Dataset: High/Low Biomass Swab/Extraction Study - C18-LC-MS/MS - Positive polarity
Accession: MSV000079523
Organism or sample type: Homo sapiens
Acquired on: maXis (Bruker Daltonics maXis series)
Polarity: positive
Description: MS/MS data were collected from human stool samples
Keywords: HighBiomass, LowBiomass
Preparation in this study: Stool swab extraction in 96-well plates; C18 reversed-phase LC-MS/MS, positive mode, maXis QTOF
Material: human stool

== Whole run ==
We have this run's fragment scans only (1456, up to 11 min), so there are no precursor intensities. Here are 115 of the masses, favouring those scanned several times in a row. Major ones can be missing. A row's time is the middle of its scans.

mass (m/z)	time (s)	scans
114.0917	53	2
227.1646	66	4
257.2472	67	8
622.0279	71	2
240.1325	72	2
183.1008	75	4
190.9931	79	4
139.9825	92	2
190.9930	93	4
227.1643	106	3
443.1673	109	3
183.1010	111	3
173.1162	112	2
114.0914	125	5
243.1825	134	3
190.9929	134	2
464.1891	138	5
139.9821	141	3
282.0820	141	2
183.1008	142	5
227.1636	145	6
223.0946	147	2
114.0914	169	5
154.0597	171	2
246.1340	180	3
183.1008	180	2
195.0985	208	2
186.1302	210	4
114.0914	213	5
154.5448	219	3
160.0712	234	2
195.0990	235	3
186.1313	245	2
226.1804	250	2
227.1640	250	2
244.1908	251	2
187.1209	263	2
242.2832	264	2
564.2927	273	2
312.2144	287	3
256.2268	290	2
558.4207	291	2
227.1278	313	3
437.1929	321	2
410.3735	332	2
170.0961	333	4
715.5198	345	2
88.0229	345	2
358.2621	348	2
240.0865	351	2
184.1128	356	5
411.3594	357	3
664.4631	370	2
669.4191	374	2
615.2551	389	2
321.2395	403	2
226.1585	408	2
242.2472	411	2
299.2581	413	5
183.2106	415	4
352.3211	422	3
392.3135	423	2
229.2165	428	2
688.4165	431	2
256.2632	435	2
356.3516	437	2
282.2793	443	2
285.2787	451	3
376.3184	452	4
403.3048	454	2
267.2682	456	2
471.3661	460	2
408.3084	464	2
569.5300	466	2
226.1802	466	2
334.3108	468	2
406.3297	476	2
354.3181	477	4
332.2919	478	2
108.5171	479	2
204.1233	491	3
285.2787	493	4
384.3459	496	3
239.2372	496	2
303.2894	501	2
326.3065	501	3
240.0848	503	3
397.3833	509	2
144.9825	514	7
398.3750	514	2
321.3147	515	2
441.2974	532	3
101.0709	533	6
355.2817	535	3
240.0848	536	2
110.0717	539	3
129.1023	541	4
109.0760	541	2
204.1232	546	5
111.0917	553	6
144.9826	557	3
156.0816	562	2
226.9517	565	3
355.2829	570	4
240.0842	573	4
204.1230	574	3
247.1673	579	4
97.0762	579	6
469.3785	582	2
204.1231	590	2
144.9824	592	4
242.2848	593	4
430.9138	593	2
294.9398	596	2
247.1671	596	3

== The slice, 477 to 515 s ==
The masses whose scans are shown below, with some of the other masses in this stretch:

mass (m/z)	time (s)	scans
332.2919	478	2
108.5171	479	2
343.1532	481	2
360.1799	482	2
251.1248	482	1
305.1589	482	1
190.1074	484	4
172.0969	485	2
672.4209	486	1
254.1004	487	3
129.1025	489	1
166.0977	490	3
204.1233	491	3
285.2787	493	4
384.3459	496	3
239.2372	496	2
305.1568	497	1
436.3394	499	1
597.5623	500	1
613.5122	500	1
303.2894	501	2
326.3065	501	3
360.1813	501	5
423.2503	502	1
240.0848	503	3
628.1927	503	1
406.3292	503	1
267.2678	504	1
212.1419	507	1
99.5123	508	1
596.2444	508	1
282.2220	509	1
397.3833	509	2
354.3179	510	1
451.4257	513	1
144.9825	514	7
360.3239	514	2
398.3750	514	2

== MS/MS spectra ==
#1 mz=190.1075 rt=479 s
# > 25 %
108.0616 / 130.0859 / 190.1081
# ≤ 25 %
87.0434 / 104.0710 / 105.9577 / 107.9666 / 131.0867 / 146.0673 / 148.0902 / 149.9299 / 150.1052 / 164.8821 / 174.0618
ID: Best ion formula, uncertain: C8H16NO4+.

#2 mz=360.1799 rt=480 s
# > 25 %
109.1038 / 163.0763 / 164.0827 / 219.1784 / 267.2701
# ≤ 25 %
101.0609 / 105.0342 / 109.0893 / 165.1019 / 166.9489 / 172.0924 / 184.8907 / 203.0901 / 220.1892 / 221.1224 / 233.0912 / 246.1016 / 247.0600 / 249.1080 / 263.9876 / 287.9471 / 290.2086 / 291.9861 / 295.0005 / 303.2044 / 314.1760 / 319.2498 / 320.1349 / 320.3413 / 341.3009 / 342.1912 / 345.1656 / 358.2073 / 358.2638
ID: Best ion formula, uncertain: C20H26NO5+. A better scan would help confirm this. Much of the strong signal is not assigned to this ion.

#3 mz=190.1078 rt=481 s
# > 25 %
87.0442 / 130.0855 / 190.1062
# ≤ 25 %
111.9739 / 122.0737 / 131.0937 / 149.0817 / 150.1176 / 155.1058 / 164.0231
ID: Best ion formula, uncertain: C8H16NO4+. Confidence 0.86.
Peak assignments: m/z 87.0442 C4H7O2+; m/z 130.0855 C6H12NO2+ (C2H4O2 lost); m/z 149.0817 C6H13O4+ (C2H3N lost); m/z 190.1062 precursor

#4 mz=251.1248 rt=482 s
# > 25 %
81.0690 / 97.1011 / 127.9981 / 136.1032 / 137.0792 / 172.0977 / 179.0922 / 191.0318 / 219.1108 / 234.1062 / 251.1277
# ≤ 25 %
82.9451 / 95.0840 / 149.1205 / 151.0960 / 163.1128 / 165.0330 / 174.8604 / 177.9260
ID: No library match. Tentative formulas, best first: C9H19N2O6+ 0.16. Fragments with one fitting formula: 97.1011 C7H13+.

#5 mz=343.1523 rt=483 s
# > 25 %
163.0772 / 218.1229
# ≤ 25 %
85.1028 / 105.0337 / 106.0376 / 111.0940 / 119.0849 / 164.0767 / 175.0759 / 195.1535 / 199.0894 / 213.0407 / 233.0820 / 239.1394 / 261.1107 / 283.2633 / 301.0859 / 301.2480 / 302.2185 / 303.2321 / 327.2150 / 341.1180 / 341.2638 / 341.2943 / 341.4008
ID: Best ion formula, uncertain: C20H23O5+. A better scan would help confirm this. Much of the strong signal is not assigned to this ion.

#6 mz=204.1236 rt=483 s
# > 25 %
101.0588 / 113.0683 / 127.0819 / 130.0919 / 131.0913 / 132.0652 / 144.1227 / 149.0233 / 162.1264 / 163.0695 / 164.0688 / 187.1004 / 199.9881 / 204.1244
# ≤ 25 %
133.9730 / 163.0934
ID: Best ion formula, uncertain: C9H18NO4+.

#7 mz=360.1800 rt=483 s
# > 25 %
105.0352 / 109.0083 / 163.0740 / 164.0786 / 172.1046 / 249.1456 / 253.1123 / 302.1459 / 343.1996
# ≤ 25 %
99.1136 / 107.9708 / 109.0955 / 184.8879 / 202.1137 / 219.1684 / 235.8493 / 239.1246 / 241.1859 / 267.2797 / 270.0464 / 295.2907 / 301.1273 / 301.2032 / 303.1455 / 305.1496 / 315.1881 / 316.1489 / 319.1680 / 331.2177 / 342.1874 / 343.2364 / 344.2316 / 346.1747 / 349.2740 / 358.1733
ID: Best ion formula, uncertain: C20H26NO5+. A better scan would help confirm this. Much of the strong signal is not assigned to this ion.

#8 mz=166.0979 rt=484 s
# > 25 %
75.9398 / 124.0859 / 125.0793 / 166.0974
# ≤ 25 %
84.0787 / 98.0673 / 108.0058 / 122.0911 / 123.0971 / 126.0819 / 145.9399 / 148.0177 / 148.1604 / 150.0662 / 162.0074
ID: Best ion formula, uncertain: C8H12N3O+. A better scan would help confirm this.

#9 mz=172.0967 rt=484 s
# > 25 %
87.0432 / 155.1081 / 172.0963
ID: Best ion formula, uncertain: C8H14NO3+. A better scan would help confirm this. Confidence 0.81.
Peak assignments: m/z 87.0432 C4H7O2+ (C4H7NO lost); m/z 172.0963 precursor

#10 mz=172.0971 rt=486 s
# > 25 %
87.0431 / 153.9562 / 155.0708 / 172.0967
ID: The ion is C8H14NO3+. Confidence 0.96.
Peak assignments: m/z 87.0431 C4H7O2+ (C4H7NO lost); m/z 155.0708 C8H11O3+ (NH3 lost); m/z 172.0967 precursor

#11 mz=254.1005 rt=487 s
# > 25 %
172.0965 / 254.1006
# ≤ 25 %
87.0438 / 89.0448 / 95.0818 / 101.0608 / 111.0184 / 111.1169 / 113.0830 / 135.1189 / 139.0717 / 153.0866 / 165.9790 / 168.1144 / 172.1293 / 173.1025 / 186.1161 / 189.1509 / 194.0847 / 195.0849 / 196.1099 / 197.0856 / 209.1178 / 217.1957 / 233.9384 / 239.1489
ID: Likely formula C10H17NO5 ([M+Na]+, ion C10H17NNaO5+). A better scan would help confirm this. Confidence 0.74.
Peak assignments: m/z 87.0438 C4H7O2+; m/z 101.0608 C5H9O2+; m/z 111.1169 C8H15+; m/z 139.0717 C6H12NaO2+; m/z 172.0965 C8H14NO3+ (C2H3NaO2 lost); m/z 254.1006 precursor
Candidates for C10H17NO5 [M+Na]+, with the chance of each: 2-[acetyl(2-acetyloxyethyl)amino]ethyl acetate, CC(=O)OCCN(CCOC(C)=O)C(C)=O: 0.39; none of these: 0.61

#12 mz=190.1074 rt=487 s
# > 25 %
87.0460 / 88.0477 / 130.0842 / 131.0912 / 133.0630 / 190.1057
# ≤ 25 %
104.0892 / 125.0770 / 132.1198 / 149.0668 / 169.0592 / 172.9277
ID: The ion is C8H16NO4+. A better scan would help confirm this. Much of the strong signal is not assigned to this ion.

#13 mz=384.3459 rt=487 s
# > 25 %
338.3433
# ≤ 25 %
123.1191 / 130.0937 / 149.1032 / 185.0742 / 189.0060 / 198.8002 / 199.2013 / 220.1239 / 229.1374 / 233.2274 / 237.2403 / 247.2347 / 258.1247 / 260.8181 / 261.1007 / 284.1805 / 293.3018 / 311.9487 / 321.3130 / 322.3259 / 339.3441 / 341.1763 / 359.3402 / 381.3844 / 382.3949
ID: The ion is C23H46NO3+. A better scan would help confirm this.

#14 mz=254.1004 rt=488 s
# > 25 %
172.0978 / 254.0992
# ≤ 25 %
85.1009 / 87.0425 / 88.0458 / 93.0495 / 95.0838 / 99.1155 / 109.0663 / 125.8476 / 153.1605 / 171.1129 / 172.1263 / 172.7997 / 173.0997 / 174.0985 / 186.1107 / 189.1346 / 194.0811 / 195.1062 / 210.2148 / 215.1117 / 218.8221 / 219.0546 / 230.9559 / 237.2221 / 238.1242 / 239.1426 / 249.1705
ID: Likely formula C10H17NO5 ([M+Na]+, ion C10H17NNaO5+). Confidence 0.86. Class: Carboxylic acids and derivatives. A better scan would help confirm this.
Peak assignments: m/z 85.1009 C6H13+; m/z 99.1155 C7H15+; m/z 109.0663 C7H9O+; m/z 172.0978 C8H14NO3+ (C2H3NaO2 lost); m/z 194.0811 C10H12NO3+; m/z 254.0992 precursor
Candidates for C10H17NO5 [M+Na]+, with the chance of each: 2-[acetyl(2-acetyloxyethyl)amino]ethyl acetate, CC(=O)OCCN(CCOC(C)=O)C(C)=O: 0.43; none of these: 0.57

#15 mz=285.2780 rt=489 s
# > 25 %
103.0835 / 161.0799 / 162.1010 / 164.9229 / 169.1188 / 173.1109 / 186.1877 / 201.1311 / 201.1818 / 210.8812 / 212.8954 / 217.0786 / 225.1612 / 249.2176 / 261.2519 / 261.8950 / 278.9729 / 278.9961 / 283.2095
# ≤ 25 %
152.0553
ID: Best ion formula, uncertain: C18H37O2+. A better scan would help confirm this. Much of the strong signal is not assigned to this ion.

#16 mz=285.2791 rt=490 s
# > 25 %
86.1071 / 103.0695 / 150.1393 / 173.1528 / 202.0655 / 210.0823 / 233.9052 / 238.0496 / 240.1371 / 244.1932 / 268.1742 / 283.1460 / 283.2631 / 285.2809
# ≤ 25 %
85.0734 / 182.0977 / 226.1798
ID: Best ion formula, uncertain: C18H37O2+. A better scan would help confirm this.

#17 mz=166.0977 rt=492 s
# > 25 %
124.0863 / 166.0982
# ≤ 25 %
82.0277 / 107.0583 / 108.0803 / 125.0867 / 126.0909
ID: Likely formula C8H11N3O ([M+H]+, ion C8H12N3O+). Confidence 0.92.
Peak assignments: m/z 82.0277 C4H4NO+ (C4H8N2 lost); m/z 108.0803 C7H10N+ (CH2N2O lost); m/z 124.0863 C6H10N3+ (C2H2O lost); m/z 166.0982 precursor
Candidates for C8H11N3O [M+H]+, with the chance of each: N-(4,6-dimethylpyrimidin-2-yl)acetamide, CC(=O)Nc1nc(C)cc(C)n1: 0.18; none of these: 0.82

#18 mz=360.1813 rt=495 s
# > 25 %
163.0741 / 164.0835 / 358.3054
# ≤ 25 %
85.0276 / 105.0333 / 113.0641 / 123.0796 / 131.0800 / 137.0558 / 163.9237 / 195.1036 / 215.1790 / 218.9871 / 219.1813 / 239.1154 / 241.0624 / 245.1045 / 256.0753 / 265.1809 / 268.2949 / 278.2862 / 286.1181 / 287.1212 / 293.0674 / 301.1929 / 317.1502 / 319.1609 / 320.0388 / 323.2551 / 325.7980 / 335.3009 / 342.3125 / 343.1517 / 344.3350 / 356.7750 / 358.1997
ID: Best ion formula, uncertain: C20H26NO5+.

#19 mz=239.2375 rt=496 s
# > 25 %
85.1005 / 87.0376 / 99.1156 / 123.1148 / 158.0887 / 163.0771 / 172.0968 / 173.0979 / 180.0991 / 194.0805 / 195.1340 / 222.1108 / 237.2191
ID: Best ion formula, uncertain: C16H31O+. A better scan would help confirm this. Much of the strong signal is not assigned to this ion.

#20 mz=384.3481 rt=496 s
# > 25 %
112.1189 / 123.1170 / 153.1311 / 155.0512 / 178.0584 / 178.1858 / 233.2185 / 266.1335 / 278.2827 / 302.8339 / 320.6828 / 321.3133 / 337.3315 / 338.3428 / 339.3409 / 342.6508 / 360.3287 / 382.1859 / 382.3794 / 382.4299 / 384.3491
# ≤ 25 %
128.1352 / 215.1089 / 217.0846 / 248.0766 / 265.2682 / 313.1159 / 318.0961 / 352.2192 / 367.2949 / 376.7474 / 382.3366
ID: Best ion formula, uncertain: C23H46NO3+. Much of the strong signal is not assigned to this ion.

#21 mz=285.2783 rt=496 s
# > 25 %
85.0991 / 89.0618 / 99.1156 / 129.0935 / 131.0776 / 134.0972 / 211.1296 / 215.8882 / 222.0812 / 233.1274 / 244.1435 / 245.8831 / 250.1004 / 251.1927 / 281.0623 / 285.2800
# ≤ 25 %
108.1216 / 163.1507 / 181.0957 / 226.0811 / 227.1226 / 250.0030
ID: Best ion formula, uncertain: C18H37O2+. A better scan would help confirm this. Much of the strong signal is not assigned to this ion.

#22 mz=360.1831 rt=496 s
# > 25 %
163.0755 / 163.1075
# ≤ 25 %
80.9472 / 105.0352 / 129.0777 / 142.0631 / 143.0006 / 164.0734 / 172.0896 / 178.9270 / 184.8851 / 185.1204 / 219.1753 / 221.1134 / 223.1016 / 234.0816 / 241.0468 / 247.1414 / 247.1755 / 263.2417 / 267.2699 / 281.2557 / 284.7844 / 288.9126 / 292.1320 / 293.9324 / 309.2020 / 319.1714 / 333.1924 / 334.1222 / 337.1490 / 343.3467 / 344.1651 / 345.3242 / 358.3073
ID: Best ion formula, uncertain: C20H26NO5+. A better scan would help confirm this.

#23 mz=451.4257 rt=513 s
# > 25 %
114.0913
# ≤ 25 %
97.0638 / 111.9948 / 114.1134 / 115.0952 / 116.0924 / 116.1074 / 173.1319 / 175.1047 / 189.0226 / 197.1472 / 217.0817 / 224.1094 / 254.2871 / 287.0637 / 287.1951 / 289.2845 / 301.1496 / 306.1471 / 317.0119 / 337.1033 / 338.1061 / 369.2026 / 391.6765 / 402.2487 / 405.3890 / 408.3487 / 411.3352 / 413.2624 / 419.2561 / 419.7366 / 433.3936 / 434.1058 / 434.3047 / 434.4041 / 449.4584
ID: Best ion formula, uncertain: C28H55N2O2+. Confidence 0.55.
Peak assignments: m/z 97.0638 C6H9O+; m/z 114.0913 C6H12NO+; m/z 116.1074 C6H14NO+; m/z 173.1319 C13H17+

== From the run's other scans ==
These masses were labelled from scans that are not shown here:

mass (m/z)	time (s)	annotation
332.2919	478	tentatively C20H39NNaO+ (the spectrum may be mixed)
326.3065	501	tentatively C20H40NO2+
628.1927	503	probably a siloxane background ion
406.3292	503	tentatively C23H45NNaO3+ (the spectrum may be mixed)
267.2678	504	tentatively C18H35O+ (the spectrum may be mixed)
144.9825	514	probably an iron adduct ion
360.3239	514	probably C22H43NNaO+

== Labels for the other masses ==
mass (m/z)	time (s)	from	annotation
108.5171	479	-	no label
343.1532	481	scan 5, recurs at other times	tentatively C20H23O5+ (the spectrum may be mixed) (perhaps background, or a peak's tail)
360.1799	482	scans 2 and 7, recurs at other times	tentatively C20H26NO5+ (the spectrum may be mixed) (perhaps background, or a peak's tail)
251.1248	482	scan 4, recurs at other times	no label (perhaps background, or a peak's tail)
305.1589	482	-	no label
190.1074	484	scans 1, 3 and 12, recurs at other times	tentatively C8H16NO4+ (perhaps background, or a peak's tail)
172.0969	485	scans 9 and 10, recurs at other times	tentatively C8H14NO3+ (perhaps background, or a peak's tail)
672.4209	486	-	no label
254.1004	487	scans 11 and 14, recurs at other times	probably C10H17NO5 [M+Na]+ (perhaps background, or a peak's tail)
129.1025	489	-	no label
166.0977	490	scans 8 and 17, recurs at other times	probably C8H11N3O [M+H]+ (perhaps background, or a peak's tail)
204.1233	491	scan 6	tentatively C9H18NO4+
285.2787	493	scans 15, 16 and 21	tentatively C18H37O2+ (the spectrum may be mixed)
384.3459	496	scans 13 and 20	probably C23H46NO3+
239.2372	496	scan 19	tentatively C16H31O+ (the spectrum may be mixed)
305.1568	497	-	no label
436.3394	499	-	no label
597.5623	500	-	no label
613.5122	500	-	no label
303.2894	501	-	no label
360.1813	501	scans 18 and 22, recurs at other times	tentatively C20H26NO5+ (perhaps background, or a peak's tail)
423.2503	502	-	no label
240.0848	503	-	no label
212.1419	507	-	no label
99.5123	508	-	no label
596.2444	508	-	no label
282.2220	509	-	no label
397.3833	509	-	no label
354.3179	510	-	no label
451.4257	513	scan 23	tentatively C28H55N2O2+
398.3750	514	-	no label